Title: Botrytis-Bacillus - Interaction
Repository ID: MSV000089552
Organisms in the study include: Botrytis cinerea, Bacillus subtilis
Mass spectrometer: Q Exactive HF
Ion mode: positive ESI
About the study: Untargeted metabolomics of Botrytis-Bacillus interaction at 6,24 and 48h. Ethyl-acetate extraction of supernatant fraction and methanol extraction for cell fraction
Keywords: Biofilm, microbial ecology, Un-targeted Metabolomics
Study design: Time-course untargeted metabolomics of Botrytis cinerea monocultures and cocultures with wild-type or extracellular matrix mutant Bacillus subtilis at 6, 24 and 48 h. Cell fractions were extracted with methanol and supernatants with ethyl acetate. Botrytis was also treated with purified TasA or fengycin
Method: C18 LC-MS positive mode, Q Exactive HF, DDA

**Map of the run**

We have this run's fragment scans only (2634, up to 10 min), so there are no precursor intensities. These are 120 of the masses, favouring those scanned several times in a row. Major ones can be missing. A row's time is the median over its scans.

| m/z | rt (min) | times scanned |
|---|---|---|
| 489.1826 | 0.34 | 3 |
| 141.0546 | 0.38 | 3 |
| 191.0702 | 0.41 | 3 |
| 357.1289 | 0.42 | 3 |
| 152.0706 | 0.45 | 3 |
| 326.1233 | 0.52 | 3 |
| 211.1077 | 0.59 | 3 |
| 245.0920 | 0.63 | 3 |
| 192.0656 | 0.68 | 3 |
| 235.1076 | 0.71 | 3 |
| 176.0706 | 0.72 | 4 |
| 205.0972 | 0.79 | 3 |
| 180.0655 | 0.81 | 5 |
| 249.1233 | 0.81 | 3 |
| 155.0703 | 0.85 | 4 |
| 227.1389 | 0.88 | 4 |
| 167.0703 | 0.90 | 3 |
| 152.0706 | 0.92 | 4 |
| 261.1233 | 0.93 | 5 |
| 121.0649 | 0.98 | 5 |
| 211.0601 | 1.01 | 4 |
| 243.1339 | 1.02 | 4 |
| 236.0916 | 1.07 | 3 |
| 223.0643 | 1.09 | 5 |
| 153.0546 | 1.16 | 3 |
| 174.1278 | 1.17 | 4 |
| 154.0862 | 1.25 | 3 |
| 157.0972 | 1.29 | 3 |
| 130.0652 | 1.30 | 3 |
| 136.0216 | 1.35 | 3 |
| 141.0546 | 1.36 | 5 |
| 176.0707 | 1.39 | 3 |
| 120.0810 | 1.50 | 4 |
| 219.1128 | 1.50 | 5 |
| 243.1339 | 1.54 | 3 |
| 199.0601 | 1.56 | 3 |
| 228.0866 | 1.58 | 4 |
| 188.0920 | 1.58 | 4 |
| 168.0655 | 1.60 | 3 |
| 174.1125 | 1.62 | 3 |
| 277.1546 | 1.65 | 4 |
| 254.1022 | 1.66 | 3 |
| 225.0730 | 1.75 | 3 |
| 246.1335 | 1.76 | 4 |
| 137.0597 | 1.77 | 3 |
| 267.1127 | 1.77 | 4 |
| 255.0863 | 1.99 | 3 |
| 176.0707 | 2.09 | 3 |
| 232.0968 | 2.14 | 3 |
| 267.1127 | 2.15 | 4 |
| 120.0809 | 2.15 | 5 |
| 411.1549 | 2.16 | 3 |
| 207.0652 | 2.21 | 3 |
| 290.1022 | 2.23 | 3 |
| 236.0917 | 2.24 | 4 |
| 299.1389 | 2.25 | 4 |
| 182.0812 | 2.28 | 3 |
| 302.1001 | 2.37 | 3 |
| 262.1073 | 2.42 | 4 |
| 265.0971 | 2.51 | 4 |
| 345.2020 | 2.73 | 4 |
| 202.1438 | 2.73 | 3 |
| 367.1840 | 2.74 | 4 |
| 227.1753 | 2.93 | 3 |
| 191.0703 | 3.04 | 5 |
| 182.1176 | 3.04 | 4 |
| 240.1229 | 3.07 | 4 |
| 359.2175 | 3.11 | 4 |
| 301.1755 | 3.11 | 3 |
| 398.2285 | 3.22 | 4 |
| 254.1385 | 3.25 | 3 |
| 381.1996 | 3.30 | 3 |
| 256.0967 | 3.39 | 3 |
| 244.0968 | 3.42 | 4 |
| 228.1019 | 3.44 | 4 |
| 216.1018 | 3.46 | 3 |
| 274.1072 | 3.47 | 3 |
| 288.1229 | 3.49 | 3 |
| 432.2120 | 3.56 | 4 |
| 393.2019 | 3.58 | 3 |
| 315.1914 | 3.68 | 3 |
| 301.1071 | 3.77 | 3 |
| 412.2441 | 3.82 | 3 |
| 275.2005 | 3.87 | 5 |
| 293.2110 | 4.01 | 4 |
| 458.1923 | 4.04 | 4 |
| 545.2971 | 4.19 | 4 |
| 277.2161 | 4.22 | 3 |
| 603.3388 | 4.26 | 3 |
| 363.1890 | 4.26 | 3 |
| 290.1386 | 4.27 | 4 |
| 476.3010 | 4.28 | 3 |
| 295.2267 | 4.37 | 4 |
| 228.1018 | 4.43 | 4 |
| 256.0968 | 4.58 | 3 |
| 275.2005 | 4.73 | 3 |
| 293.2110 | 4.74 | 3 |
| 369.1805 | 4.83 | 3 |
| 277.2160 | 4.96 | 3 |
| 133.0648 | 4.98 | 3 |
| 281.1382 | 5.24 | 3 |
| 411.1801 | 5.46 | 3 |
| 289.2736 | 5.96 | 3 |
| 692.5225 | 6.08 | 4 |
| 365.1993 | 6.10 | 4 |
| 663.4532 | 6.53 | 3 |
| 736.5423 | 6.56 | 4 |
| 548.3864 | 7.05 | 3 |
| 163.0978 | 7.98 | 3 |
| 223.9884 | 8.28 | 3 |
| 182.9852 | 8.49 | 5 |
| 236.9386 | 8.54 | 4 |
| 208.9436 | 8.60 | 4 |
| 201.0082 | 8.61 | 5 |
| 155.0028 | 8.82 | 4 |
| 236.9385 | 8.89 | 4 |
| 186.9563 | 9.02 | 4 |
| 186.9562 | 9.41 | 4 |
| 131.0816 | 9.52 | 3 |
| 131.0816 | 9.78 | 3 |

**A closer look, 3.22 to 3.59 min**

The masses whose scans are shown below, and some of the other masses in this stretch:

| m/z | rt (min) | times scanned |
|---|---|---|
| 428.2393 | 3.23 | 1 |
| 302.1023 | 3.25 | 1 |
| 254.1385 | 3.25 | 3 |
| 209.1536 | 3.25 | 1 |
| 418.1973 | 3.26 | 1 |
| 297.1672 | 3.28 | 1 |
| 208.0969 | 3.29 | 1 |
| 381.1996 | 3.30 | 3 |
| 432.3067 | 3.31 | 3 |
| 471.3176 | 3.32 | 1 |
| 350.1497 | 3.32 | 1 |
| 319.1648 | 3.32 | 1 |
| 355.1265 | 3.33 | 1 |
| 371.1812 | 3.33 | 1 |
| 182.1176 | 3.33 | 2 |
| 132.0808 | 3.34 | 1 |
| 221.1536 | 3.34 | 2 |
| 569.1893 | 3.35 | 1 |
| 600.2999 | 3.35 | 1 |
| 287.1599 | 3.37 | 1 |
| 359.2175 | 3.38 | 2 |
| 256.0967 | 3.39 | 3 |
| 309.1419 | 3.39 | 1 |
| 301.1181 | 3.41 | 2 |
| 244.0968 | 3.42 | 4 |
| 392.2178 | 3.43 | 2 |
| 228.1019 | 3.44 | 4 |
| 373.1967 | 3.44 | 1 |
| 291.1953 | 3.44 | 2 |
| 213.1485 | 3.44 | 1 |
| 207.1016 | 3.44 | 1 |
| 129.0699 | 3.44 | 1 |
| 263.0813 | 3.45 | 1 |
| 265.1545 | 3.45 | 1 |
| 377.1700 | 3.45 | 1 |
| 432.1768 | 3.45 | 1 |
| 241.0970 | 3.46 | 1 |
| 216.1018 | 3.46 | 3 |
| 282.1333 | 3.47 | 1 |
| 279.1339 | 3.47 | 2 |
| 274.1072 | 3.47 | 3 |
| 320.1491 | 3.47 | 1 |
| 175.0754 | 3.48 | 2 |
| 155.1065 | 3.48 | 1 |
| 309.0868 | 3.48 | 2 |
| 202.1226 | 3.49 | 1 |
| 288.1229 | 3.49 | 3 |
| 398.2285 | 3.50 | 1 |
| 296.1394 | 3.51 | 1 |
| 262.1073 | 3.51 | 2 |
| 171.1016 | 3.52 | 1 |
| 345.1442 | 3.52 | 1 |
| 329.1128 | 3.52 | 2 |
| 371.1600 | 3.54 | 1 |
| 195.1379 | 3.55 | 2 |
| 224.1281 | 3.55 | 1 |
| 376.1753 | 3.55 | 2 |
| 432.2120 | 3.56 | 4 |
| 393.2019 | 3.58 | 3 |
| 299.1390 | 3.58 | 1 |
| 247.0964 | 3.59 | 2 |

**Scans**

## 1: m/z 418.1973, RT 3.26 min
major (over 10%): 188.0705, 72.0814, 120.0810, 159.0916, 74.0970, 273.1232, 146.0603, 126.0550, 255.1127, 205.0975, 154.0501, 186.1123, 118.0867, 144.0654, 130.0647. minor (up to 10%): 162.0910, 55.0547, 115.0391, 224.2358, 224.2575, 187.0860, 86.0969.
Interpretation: Tentative composition C21H28N3O6+.
Fragment ions: 55.0547 = C4H7+; 72.0814 = C4H10N+; 74.0970 = C4H12N+; 86.0969 = C5H12N+; 115.0391 = C5H7O3+; 118.0867 = C5H12NO2+; 120.0810 = C8H10N+; 126.0550 = C6H8NO2+; 130.0647 = C9H8N+; 144.0654 = C6H10NO3+; 146.0603 = C9H8NO+; 154.0501 = C7H8NO3+; 159.0916 = C10H11N2+; 162.0910 = C10H12NO+; 186.1123 = C9H16NO3+; 188.0705 = C11H10NO2+; 205.0975 = C11H13N2O2+; 255.1127 = C15H15N2O2+; 273.1232 = C15H17N2O3+

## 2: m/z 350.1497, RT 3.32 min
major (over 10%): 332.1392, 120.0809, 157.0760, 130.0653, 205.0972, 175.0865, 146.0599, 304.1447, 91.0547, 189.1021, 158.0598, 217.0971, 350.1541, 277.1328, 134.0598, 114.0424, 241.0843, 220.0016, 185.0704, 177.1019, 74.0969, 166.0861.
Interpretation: C20H20N3O3+; most likely C20H19N3O3 as [M+H]+. No structure assigned.
Ranked candidates for C20H19N3O3 [M+H]+: O=C1NC(Cc2ccccc2)C(=O)N2C1CC1(O)c3ccccc3NC21 0.50; O=C1NC(Cc2cn(O)c3ccccc23)C(=O)NC1Cc1ccccc1 0.06; not listed 0.44
Fragment ions: 74.0969 = C4H12N+; 91.0547 = C7H7+; 120.0809 = C8H10N+; 130.0653 = C9H8N+; 134.0598 = C8H8NO+; 146.0599 = C9H8NO+; 157.0760 = C10H9N2+; 158.0598 = C10H8NO+; 166.0861 = C9H12NO2+; 175.0865 = C10H11N2O+; 177.1019 = C10H13N2O+; 185.0704 = C11H9N2O+; 189.1021 = C11H13N2O+; 205.0972 = C11H13N2O2+; 217.0971 = C12H13N2O2+; 241.0843 = C13H11N3O2+•; 304.1447 = C19H18N3O+ (loss of CH2O2); 350.1541 = C20H20N3O3+ precursor

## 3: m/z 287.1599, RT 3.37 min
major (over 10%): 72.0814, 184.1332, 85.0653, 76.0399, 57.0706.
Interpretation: C13H23N2O5+; most likely C13H22N2O5 as [M+H]+. No structure assigned. Class: Carboxylic acids and derivatives.
Fragment ions: 57.0706 = C4H9+; 72.0814 = C4H10N+; 76.0399 = C2H6NO2+; 85.0653 = C5H9O+; 184.1332 = C10H18NO2+

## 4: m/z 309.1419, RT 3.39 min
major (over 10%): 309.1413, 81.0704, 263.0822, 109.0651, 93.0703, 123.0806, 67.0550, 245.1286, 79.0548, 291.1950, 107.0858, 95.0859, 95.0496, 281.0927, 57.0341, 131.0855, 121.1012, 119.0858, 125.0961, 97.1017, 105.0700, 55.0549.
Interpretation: Elutes with scan 3, and together they fit one molecule, C13H22N2O5, as [M+H]+ there and [M+Na]+ here. The ion is then C13H22N2NaO5+.
Fragment ions: 55.0549 = C4H7+; 57.0341 = C3H5O+; 67.0550 = C5H7+; 79.0548 = C6H7+; 81.0704 = C6H9+; 93.0703 = C7H9+; 95.0496 = C6H7O+; 95.0859 = C7H11+; 97.1017 = C7H13+; 105.0700 = C8H9+; 107.0858 = C8H11+; 109.0651 = C7H9O+; 119.0858 = C9H11+; 121.1012 = C9H13+; 123.0806 = C8H11O+; 125.0961 = C8H13O+; 131.0855 = C10H11+; 309.1413 = C13H22N2NaO5+ precursor

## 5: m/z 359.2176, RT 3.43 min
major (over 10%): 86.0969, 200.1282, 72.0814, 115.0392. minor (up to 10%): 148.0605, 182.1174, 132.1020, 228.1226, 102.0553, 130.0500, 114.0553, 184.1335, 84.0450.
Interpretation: C17H31N2O6+; most likely C17H30N2O6 as [M+H]+. No structure assigned. Class: Carboxylic acids and derivatives.
Ranked candidates for C17H30N2O6 [M+H]+: CCC(C)C(NC(=O)C(NC(=O)CCCC(=O)O)C(C)CC)C(=O)O (in silico) 0.12; not listed 0.88
Fragment ions: 72.0814 = C4H10N+; 84.0450 = C4H6NO+; 86.0969 = C5H12N+; 102.0553 = C4H8NO2+; 114.0553 = C5H8NO2+; 115.0392 = C5H7O3+; 130.0500 = C5H8NO3+; 132.1020 = C6H14NO2+; 148.0605 = C5H10NO4+; 182.1174 = C10H16NO2+; 184.1335 = C10H18NO2+; 200.1282 = C10H18NO3+

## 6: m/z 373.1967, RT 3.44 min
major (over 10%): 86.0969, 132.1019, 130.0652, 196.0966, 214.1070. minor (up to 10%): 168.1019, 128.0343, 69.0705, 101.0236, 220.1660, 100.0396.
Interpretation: C17H29N2O7+; most likely C17H28N2O7 as [M+H]+. No structure assigned. Class: Carboxylic acids and derivatives.
Ranked candidates for C17H28N2O7 [M+H]+: CCC(C)C(NC(=O)C(NC(=O)C(=O)CCC(=O)O)C(C)CC)C(=O)O (in silico) 0.10; not listed 0.90
Fragment ions: 69.0705 = C5H9+; 86.0969 = C5H12N+; 100.0396 = C4H6NO2+; 101.0236 = C4H5O3+; 128.0343 = C5H6NO3+; 130.0652 = C9H8N+; 132.1019 = C6H14NO2+; 168.1019 = C9H14NO2+; 196.0966 = C10H14NO3+; 214.1070 = C10H16NO4+

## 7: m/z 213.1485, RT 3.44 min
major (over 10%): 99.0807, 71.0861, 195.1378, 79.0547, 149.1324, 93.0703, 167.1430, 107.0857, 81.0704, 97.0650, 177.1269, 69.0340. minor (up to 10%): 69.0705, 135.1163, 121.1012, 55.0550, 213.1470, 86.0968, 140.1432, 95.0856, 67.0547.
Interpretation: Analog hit: FA 18:2;O | [M+H]+ | delta -84.0939 | -C6H12. Ion C12H21O3+, neutral C12H20O3. The link is tentative.
Fragment ions: 55.0550 = C4H7+; 67.0547 = C5H7+; 69.0340 = C4H5O+; 69.0705 = C5H9+; 71.0861 = C5H11+; 79.0547 = C6H7+; 81.0704 = C6H9+; 93.0703 = C7H9+; 95.0856 = C7H11+; 97.0650 = C6H9O+; 99.0807 = C6H11O+; 107.0857 = C8H11+; 121.1012 = C9H13+ (loss of C3H8O3); 135.1163 = C10H15+ (loss of C2H6O3); 149.1324 = C11H17+ (loss of CH2O2 + H2O); 167.1430 = C11H19O+ (loss of CH2O2); 177.1269 = C12H17O+ (loss of 2 H2O); 195.1378 = C12H19O2+ (loss of H2O); 213.1470 = C12H21O3+ precursor

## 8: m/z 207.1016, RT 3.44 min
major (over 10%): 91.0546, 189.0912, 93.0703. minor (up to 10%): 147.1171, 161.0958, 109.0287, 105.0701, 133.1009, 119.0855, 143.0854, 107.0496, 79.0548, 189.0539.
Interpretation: Composition C12H15O3+; not identified further.
Fragment ions: 79.0548 = C6H7+; 91.0546 = C7H7+; 93.0703 = C7H9+; 105.0701 = C8H9+; 107.0496 = C7H7O+; 109.0287 = C6H5O2+ (loss of C6H10O); 119.0855 = C9H11+ (loss of C3H4O3); 133.1009 = C10H13+ (loss of C2H2O3); 143.0854 = C11H11+ (loss of CH2O2 + H2O); 161.0958 = C11H13O+ (loss of CH2O2); 189.0912 = C12H13O2+ (loss of H2O)

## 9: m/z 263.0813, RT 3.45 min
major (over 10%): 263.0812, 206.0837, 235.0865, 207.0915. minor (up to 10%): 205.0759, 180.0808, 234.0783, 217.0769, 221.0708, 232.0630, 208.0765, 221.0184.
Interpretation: C16H11N2O2+; most likely C16H10N2O2 as [M+H]+. No structure assigned.
Ranked candidates for C16H10N2O2 [M+H]+: Styelsamine C, O=Cc1cc(O)c2nccc3c2c1Nc1ccccc1-3 0.35; 3,8-dihydroindolo[7,6-g]indole-1,6-dicarbaldehyde, O=Cc1c[nH]c2c1ccc1c2ccc2c(C=O)c[nH]c21 0.07; 2,3-bis(furan-2-yl)quinoxaline, c1coc(-c2nc3ccccc3nc2-c2ccco2)c1 0.06; not listed 0.52
Fragment ions: 180.0808 = C13H10N+ (loss of C3HNO2); 205.0759 = C14H9N2+ (loss of C2H2O2); 206.0837 = C14H10N2+•; 207.0915 = C14H11N2+ (loss of C2O2); 208.0765 = C14H10NO+ (loss of C2HNO); 217.0769 = C15H9N2+ (loss of CH2O2); 221.0708 = C14H9N2O+ (loss of C2H2O); 235.0865 = C15H11N2O+ (loss of CO); 263.0812 = C16H11N2O2+ precursor

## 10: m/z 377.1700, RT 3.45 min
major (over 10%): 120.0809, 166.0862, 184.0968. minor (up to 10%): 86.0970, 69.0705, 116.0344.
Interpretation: C19H25N2O6+; most likely C19H24N2O6 as [M+H]+. No structure assigned. Class: Carboxylic acids and derivatives.
Ranked candidates for C19H24N2O6 [M+H]+: CCC(C)C(NC(=O)C=CC(=O)O)C(=O)NC(Cc1ccccc1)C(=O)O (in silico) 0.10; not listed 0.90
Fragment ions: 69.0705 = C5H9+; 86.0970 = C5H12N+; 116.0344 = C4H6NO3+; 120.0809 = C8H10N+; 166.0862 = C9H12NO2+; 184.0968 = C9H14NO3+

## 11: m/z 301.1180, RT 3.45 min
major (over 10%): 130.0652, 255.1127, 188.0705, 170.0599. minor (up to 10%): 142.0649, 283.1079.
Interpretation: C16H17N2O4+; most likely C16H16N2O4 as [M+H]+. No structure assigned.
Fragment ions: 130.0652 = C9H8N+; 142.0649 = C10H8N+; 170.0599 = C11H8NO+; 188.0705 = C11H10NO2+; 255.1127 = C15H15N2O2+ (loss of CH2O2); 283.1079 = C16H15N2O3+ (loss of H2O)

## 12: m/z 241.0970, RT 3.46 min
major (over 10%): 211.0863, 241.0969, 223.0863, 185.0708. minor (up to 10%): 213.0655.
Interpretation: C14H13N2O2+; most likely C14H12N2O2 as [M+H]+. No structure assigned.
Ranked candidates for C14H12N2O2 [M+H]+: 3-hydroxy-1-(9H-pyrido[3,4-b]indol-1-yl)propan-1-one, O=C(CCO)c1nccc2c1[nH]c1ccccc12 (in silico) 0.21; not listed 0.79
Fragment ions: 185.0708 = C11H9N2O+ (loss of C3H4O); 211.0863 = C13H11N2O+ (loss of CH2O); 213.0655 = C12H9N2O2+ (loss of C2H4); 223.0863 = C14H11N2O+ (loss of H2O); 241.0969 = C14H13N2O2+ precursor

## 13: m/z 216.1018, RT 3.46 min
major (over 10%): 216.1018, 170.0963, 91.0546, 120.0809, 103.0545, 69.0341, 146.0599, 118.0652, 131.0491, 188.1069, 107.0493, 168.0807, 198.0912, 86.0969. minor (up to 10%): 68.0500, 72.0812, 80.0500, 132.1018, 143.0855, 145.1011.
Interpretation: Composition C13H14NO2+; not identified further.
Fragment ions: 68.0500 = C4H6N+; 69.0341 = C4H5O+; 80.0500 = C5H6N+; 91.0546 = C7H7+; 103.0545 = C8H7+; 107.0493 = C7H7O+; 118.0652 = C8H8N+ (loss of C5H6O2); 120.0809 = C8H10N+ (loss of C5H4O2); 131.0491 = C9H7O+ (loss of C4H7NO); 143.0855 = C11H11+ (loss of C2H3NO2); 145.1011 = C11H13+ (loss of C2HNO2); 146.0599 = C9H8NO+ (loss of C4H6O); 168.0807 = C12H10N+ (loss of CH4O2); 170.0963 = C12H12N+ (loss of CH2O2); 188.1069 = C12H14NO+ (loss of CO); 198.0912 = C13H12NO+ (loss of H2O); 216.1018 = C13H14NO2+ precursor

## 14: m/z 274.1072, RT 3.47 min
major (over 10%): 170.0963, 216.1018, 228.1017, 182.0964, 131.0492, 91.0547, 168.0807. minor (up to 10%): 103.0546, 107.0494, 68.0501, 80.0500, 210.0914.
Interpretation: C15H16NO4+; most likely C15H15NO4 as [M+H]+. No structure assigned.
Ranked candidates for C15H15NO4 [M+H]+: O=C(CO)c1cccn1C(Cc1ccccc1)C(=O)O (in silico) 0.13; not listed 0.87
Fragment ions: 68.0501 = C4H6N+; 80.0500 = C5H6N+; 91.0547 = C7H7+; 103.0546 = C8H7+; 107.0494 = C7H7O+; 131.0492 = C9H7O+; 168.0807 = C12H10N+; 170.0963 = C12H12N+; 182.0964 = C13H12N+ (loss of C2H4O4); 210.0914 = C14H12NO+ (loss of CH2O2 + H2O); 216.1018 = C13H14NO2+ (loss of C2H2O2); 228.1017 = C14H14NO2+ (loss of CH2O2)

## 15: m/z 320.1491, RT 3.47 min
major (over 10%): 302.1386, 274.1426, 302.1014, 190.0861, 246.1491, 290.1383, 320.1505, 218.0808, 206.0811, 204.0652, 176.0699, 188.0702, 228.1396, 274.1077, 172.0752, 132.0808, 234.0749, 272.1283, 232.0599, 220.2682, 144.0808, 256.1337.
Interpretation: Composition C17H22NO5+; not identified further.
Fragment ions: 132.0808 = C9H10N+; 144.0808 = C10H10N+; 172.0752 = C11H10NO+; 188.0702 = C11H10NO2+; 190.0861 = C11H12NO2+; 204.0652 = C11H10NO3+; 206.0811 = C11H12NO3+; 218.0808 = C12H12NO3+; 228.1396 = C15H18NO+ (loss of C2H4O4); 246.1491 = C15H20NO2+ (loss of C2H2O3); 256.1337 = C16H18NO2+ (loss of CH2O2 + H2O); 272.1283 = C16H18NO3+ (loss of CH4O2); 274.1077 = C15H16NO4+ (loss of C2H6O); 302.1386 = C17H20NO4+ (loss of H2O); 320.1505 = C17H22NO5+ precursor

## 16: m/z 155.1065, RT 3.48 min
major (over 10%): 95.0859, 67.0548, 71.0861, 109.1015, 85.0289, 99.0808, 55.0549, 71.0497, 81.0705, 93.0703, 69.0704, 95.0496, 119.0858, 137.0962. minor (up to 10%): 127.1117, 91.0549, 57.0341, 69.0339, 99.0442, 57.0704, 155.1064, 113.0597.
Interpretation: Composition C9H15O2+; not identified further.
Ranked candidates: 5-pentyl-3H-furan-2-one, CCCCCC1=CCC(=O)O1 as [M+H]+ 0.10; 4-oxononanoic acid, CCCCCC(=O)CCC(=O)O as [M+H-H2O]+ 0.06; not listed 0.84
Fragment ions: 55.0549 = C4H7+; 57.0341 = C3H5O+ (loss of C6H10O); 57.0704 = C4H9+ (loss of C5H6O2); 67.0548 = C5H7+ (loss of C4H8O2); 69.0339 = C4H5O+ (loss of C5H10O); 69.0704 = C5H9+ (loss of C4H6O2); 71.0497 = C4H7O+ (loss of C5H8O); 71.0861 = C5H11+ (loss of C4H4O2); 81.0705 = C6H9+ (loss of C3H6O2); 85.0289 = C4H5O2+ (loss of C5H10); 91.0549 = C7H7+; 93.0703 = C7H9+ (loss of C2H6O2); 95.0496 = C6H7O+ (loss of C3H8O); 95.0859 = C7H11+ (loss of C2H4O2); 99.0442 = C5H7O2+ (loss of C4H8); 99.0808 = C6H11O+ (loss of C3H4O); 109.1015 = C8H13+ (loss of CH2O2); 113.0597 = C6H9O2+ (loss of C3H6); 119.0858 = C9H11+ (loss of 2 H2O); 127.1117 = C8H15O+ (loss of CO); 137.0962 = C9H13O+ (loss of H2O); 155.1064 = C9H15O2+ precursor

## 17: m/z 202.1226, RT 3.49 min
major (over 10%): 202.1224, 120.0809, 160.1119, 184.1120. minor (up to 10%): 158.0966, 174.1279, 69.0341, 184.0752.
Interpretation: Composition C13H16NO+; not identified further.
Fragment ions: 69.0341 = C4H5O+; 120.0809 = C8H10N+ (loss of C5H6O); 158.0966 = C11H12N+ (loss of C2H4O); 160.1119 = C11H14N+ (loss of C2H2O); 174.1279 = C12H16N+ (loss of CO); 184.1120 = C13H14N+ (loss of H2O); 202.1224 = C13H16NO+ precursor

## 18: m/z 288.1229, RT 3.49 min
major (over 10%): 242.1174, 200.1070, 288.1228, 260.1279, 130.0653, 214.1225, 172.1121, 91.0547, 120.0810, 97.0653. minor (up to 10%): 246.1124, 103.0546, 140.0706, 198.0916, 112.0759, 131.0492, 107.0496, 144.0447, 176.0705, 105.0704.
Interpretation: Composition C16H18NO4+; not identified further. Class: Carboxylic acids and derivatives.
Fragment ions: 91.0547 = C7H7+; 97.0653 = C6H9O+; 103.0546 = C8H7+; 105.0704 = C8H9+; 107.0496 = C7H7O+; 112.0759 = C6H10NO+; 120.0810 = C8H10N+; 130.0653 = C9H8N+; 131.0492 = C9H7O+; 140.0706 = C7H10NO2+; 144.0447 = C9H6NO+; 172.1121 = C12H14N+; 176.0705 = C10H10NO2+; 198.0916 = C13H12NO+ (loss of C3H6O3); 200.1070 = C13H14NO+ (loss of C3H4O3); 214.1225 = C14H16NO+ (loss of C2H2O3); 242.1174 = C15H16NO2+ (loss of CH2O2); 246.1124 = C14H16NO3+ (loss of C2H2O); 260.1279 = C15H18NO3+ (loss of CO); 288.1228 = C16H18NO4+ precursor

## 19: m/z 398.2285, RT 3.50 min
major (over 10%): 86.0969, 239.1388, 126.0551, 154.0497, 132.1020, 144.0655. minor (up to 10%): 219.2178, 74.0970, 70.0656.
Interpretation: Tentative composition C19H32N3O6+. Class: Carboxylic acids and derivatives.
Fragment ions: 70.0656 = C4H8N+; 74.0970 = C4H12N+; 86.0969 = C5H12N+; 126.0551 = C6H8NO2+; 132.1020 = C6H14NO2+; 144.0655 = C6H10NO3+; 154.0497 = C7H8NO3+; 239.1388 = C12H19N2O3+

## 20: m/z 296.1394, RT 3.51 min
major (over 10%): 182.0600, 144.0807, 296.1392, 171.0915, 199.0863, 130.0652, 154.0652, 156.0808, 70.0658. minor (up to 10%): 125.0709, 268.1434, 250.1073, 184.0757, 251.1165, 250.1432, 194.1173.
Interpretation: C17H18N3O2+; most likely C17H17N3O2 as [M+H]+. No structure assigned.
Ranked candidates for C17H17N3O2 [M+H]+: O=C1C2Cc3c([nH]c4ccccc34)CN2C(=O)C2CCCN12 0.48; Cc1[nH]c2ccccc2c1C=C1NC(=O)C2CCCN2C1=O 0.05; O=C1C2Cc3c([nH]c4ccccc34)CN2C(=O)CN1C1CC1 0.04; not listed 0.43
Fragment ions: 70.0658 = C4H8N+; 125.0709 = C6H9N2O+; 130.0652 = C9H8N+; 144.0807 = C10H10N+; 154.0652 = C11H8N+; 156.0808 = C11H10N+; 171.0915 = C11H11N2+; 182.0600 = C12H8NO+; 184.0757 = C12H10NO+; 199.0863 = C12H11N2O+ (loss of C5H7NO); 296.1392 = C17H18N3O2+ precursor

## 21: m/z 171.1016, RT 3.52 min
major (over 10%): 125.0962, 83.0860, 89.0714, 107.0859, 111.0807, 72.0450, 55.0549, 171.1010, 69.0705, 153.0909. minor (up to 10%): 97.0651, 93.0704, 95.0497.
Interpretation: C9H15O3+; most likely C9H14O3 as [M+H]+. No structure assigned.
Fragment ions: 55.0549 = C4H7+; 69.0705 = C5H9+; 83.0860 = C6H11+ (loss of C3H4O3); 93.0704 = C7H9+ (loss of C2H6O3); 95.0497 = C6H7O+ (loss of C3H8O2); 97.0651 = C6H9O+ (loss of C3H6O2); 107.0859 = C8H11+ (loss of CH2O2 + H2O); 111.0807 = C7H11O+ (loss of C2H4O2); 125.0962 = C8H13O+ (loss of CH2O2); 153.0909 = C9H13O2+ (loss of H2O); 171.1010 = C9H15O3+ precursor

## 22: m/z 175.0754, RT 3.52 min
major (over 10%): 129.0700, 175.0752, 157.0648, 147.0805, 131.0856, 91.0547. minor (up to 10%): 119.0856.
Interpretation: Composition C11H11O2+; not identified further.
Fragment ions: 91.0547 = C7H7+ (loss of C4H4O2); 119.0856 = C9H11+ (loss of C2O2); 129.0700 = C10H9+ (loss of CH2O2); 131.0856 = C10H11+ (loss of CO2); 147.0805 = C10H11O+ (loss of CO); 157.0648 = C11H9O+ (loss of H2O); 175.0752 = C11H11O2+ precursor

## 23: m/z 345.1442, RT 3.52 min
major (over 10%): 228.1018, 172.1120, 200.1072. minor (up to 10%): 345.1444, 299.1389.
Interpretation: C18H21N2O5+; most likely C18H20N2O5 as [M+H]+. No structure assigned.
Fragment ions: 172.1120 = C12H14N+; 200.1072 = C13H14NO+; 228.1018 = C14H14NO2+; 299.1389 = C17H19N2O3+ (loss of CH2O2); 345.1444 = C18H21N2O5+ precursor

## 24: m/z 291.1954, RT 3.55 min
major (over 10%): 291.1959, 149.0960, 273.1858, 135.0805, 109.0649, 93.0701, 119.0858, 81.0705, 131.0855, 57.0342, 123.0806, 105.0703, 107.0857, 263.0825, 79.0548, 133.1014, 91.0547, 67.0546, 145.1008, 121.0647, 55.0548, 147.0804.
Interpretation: Composition C18H27O3+; not identified further.
Fragment ions: 55.0548 = C4H7+; 57.0342 = C3H5O+; 67.0546 = C5H7+; 79.0548 = C6H7+; 81.0705 = C6H9+; 91.0547 = C7H7+; 93.0701 = C7H9+; 105.0703 = C8H9+; 107.0857 = C8H11+; 109.0649 = C7H9O+; 119.0858 = C9H11+; 121.0647 = C8H9O+; 123.0806 = C8H11O+; 131.0855 = C10H11+; 133.1014 = C10H13+; 135.0805 = C9H11O+; 145.1008 = C11H13+; 147.0804 = C10H11O+; 149.0960 = C10H13O+; 273.1858 = C18H25O2+ (loss of H2O); 291.1959 = C18H27O3+ precursor

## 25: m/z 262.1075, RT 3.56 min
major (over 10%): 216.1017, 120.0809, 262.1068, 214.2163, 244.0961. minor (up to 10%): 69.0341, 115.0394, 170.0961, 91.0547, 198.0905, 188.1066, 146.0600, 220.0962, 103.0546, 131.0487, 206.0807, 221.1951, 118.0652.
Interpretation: Composition C14H16NO4+; not identified further. Class: Carboxylic acids and derivatives.
Ranked candidates for C14H15NO4 [M+H]+: CC1CC(=O)N(C(Cc2ccccc2)C(=O)O)C1=O 0.23; not listed 0.77
Fragment ions: 69.0341 = C4H5O+; 91.0547 = C7H7+; 103.0546 = C8H7+; 115.0394 = C5H7O3+; 118.0652 = C8H8N+; 120.0809 = C8H10N+; 131.0487 = C9H7O+; 146.0600 = C9H8NO+; 170.0961 = C12H12N+ (loss of C2H4O4); 188.1066 = C12H14NO+ (loss of C2H2O3); 206.0807 = C11H12NO3+ (loss of C3H4O); 216.1017 = C13H14NO2+ (loss of CH2O2); 262.1068 = C14H16NO4+ precursor

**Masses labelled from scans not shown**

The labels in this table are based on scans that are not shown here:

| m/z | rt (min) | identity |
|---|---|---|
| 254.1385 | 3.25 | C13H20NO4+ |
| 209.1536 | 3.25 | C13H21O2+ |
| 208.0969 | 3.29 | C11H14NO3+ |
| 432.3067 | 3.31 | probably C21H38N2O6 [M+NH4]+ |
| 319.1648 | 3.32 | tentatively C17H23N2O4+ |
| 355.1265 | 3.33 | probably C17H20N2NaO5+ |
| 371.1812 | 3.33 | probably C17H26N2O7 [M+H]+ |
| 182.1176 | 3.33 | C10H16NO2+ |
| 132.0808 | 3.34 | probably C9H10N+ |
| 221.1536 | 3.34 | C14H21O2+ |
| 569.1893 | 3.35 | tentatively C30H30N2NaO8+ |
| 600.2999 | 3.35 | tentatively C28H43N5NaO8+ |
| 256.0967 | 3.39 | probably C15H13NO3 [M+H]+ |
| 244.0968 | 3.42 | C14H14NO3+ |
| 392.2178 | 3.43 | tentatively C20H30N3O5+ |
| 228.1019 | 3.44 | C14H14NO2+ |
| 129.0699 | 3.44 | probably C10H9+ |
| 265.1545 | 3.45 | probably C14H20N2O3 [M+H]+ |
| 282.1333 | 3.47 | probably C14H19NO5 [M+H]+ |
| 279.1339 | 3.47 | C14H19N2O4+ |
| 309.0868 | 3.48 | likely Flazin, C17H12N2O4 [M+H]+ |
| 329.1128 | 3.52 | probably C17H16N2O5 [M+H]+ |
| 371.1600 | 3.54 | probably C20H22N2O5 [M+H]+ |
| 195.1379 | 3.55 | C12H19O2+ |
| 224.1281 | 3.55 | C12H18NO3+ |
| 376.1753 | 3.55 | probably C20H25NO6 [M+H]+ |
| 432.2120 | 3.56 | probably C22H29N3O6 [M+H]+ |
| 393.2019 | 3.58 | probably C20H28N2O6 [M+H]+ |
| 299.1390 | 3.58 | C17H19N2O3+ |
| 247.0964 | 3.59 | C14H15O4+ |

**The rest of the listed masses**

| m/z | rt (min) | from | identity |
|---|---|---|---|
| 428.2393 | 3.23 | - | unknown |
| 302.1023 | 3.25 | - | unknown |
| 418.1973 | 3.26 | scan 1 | tentatively C21H28N3O6+ |
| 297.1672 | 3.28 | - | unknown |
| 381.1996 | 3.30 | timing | probably [M+Na]+ of the molecule that gives 359.2175 (C17H30N2O6) |
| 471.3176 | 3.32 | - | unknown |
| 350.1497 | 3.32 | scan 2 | probably C20H19N3O3 [M+H]+ |
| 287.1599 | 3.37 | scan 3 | probably C13H22N2O5 [M+H]+ |
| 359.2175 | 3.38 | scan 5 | probably C17H30N2O6 [M+H]+ |
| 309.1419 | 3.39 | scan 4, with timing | probably [M+Na]+ of the molecule that gives 287.1599 (C13H22N2O5) |
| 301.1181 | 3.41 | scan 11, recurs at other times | probably C16H16N2O4 [M+H]+ (perhaps background, or a peak's tail) |
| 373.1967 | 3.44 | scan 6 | probably C17H28N2O7 [M+H]+ |
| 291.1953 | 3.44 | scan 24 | C18H27O3+ |
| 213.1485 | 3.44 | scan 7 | probably C12H20O3 [M+H]+ |
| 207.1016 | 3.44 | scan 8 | C12H15O3+ |
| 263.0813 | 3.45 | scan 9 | probably C16H10N2O2 [M+H]+ |
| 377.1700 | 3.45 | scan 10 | probably C19H24N2O6 [M+H]+ |
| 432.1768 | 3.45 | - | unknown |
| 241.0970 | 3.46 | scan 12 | probably C14H12N2O2 [M+H]+ |
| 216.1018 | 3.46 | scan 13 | C13H14NO2+ |
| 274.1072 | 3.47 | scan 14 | probably C15H15NO4 [M+H]+ |
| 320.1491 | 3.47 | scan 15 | C17H22NO5+ |
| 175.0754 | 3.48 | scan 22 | C11H11O2+ |
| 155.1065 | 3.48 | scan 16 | C9H15O2+ |
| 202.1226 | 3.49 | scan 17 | C13H16NO+ |
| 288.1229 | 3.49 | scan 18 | C16H18NO4+ |
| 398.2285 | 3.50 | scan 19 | tentatively C19H32N3O6+ |
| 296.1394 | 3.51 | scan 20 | probably C17H17N3O2 [M+H]+ |
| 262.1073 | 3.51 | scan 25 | C14H16NO4+ |
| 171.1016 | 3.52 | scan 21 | probably C9H14O3 [M+H]+ |
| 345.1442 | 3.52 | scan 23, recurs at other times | probably C18H20N2O5 [M+H]+ (perhaps background, or a peak's tail) |

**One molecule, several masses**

- At 3.37 min, 2 masses probably come from one molecule, C13H22N2O5: 287.1599 [M+H]+ and 309.1419 [M+Na]+.
- At 3.38 min, 2 masses probably come from one molecule, C17H30N2O6: 359.2175 [M+H]+ and 381.1996 [M+Na]+.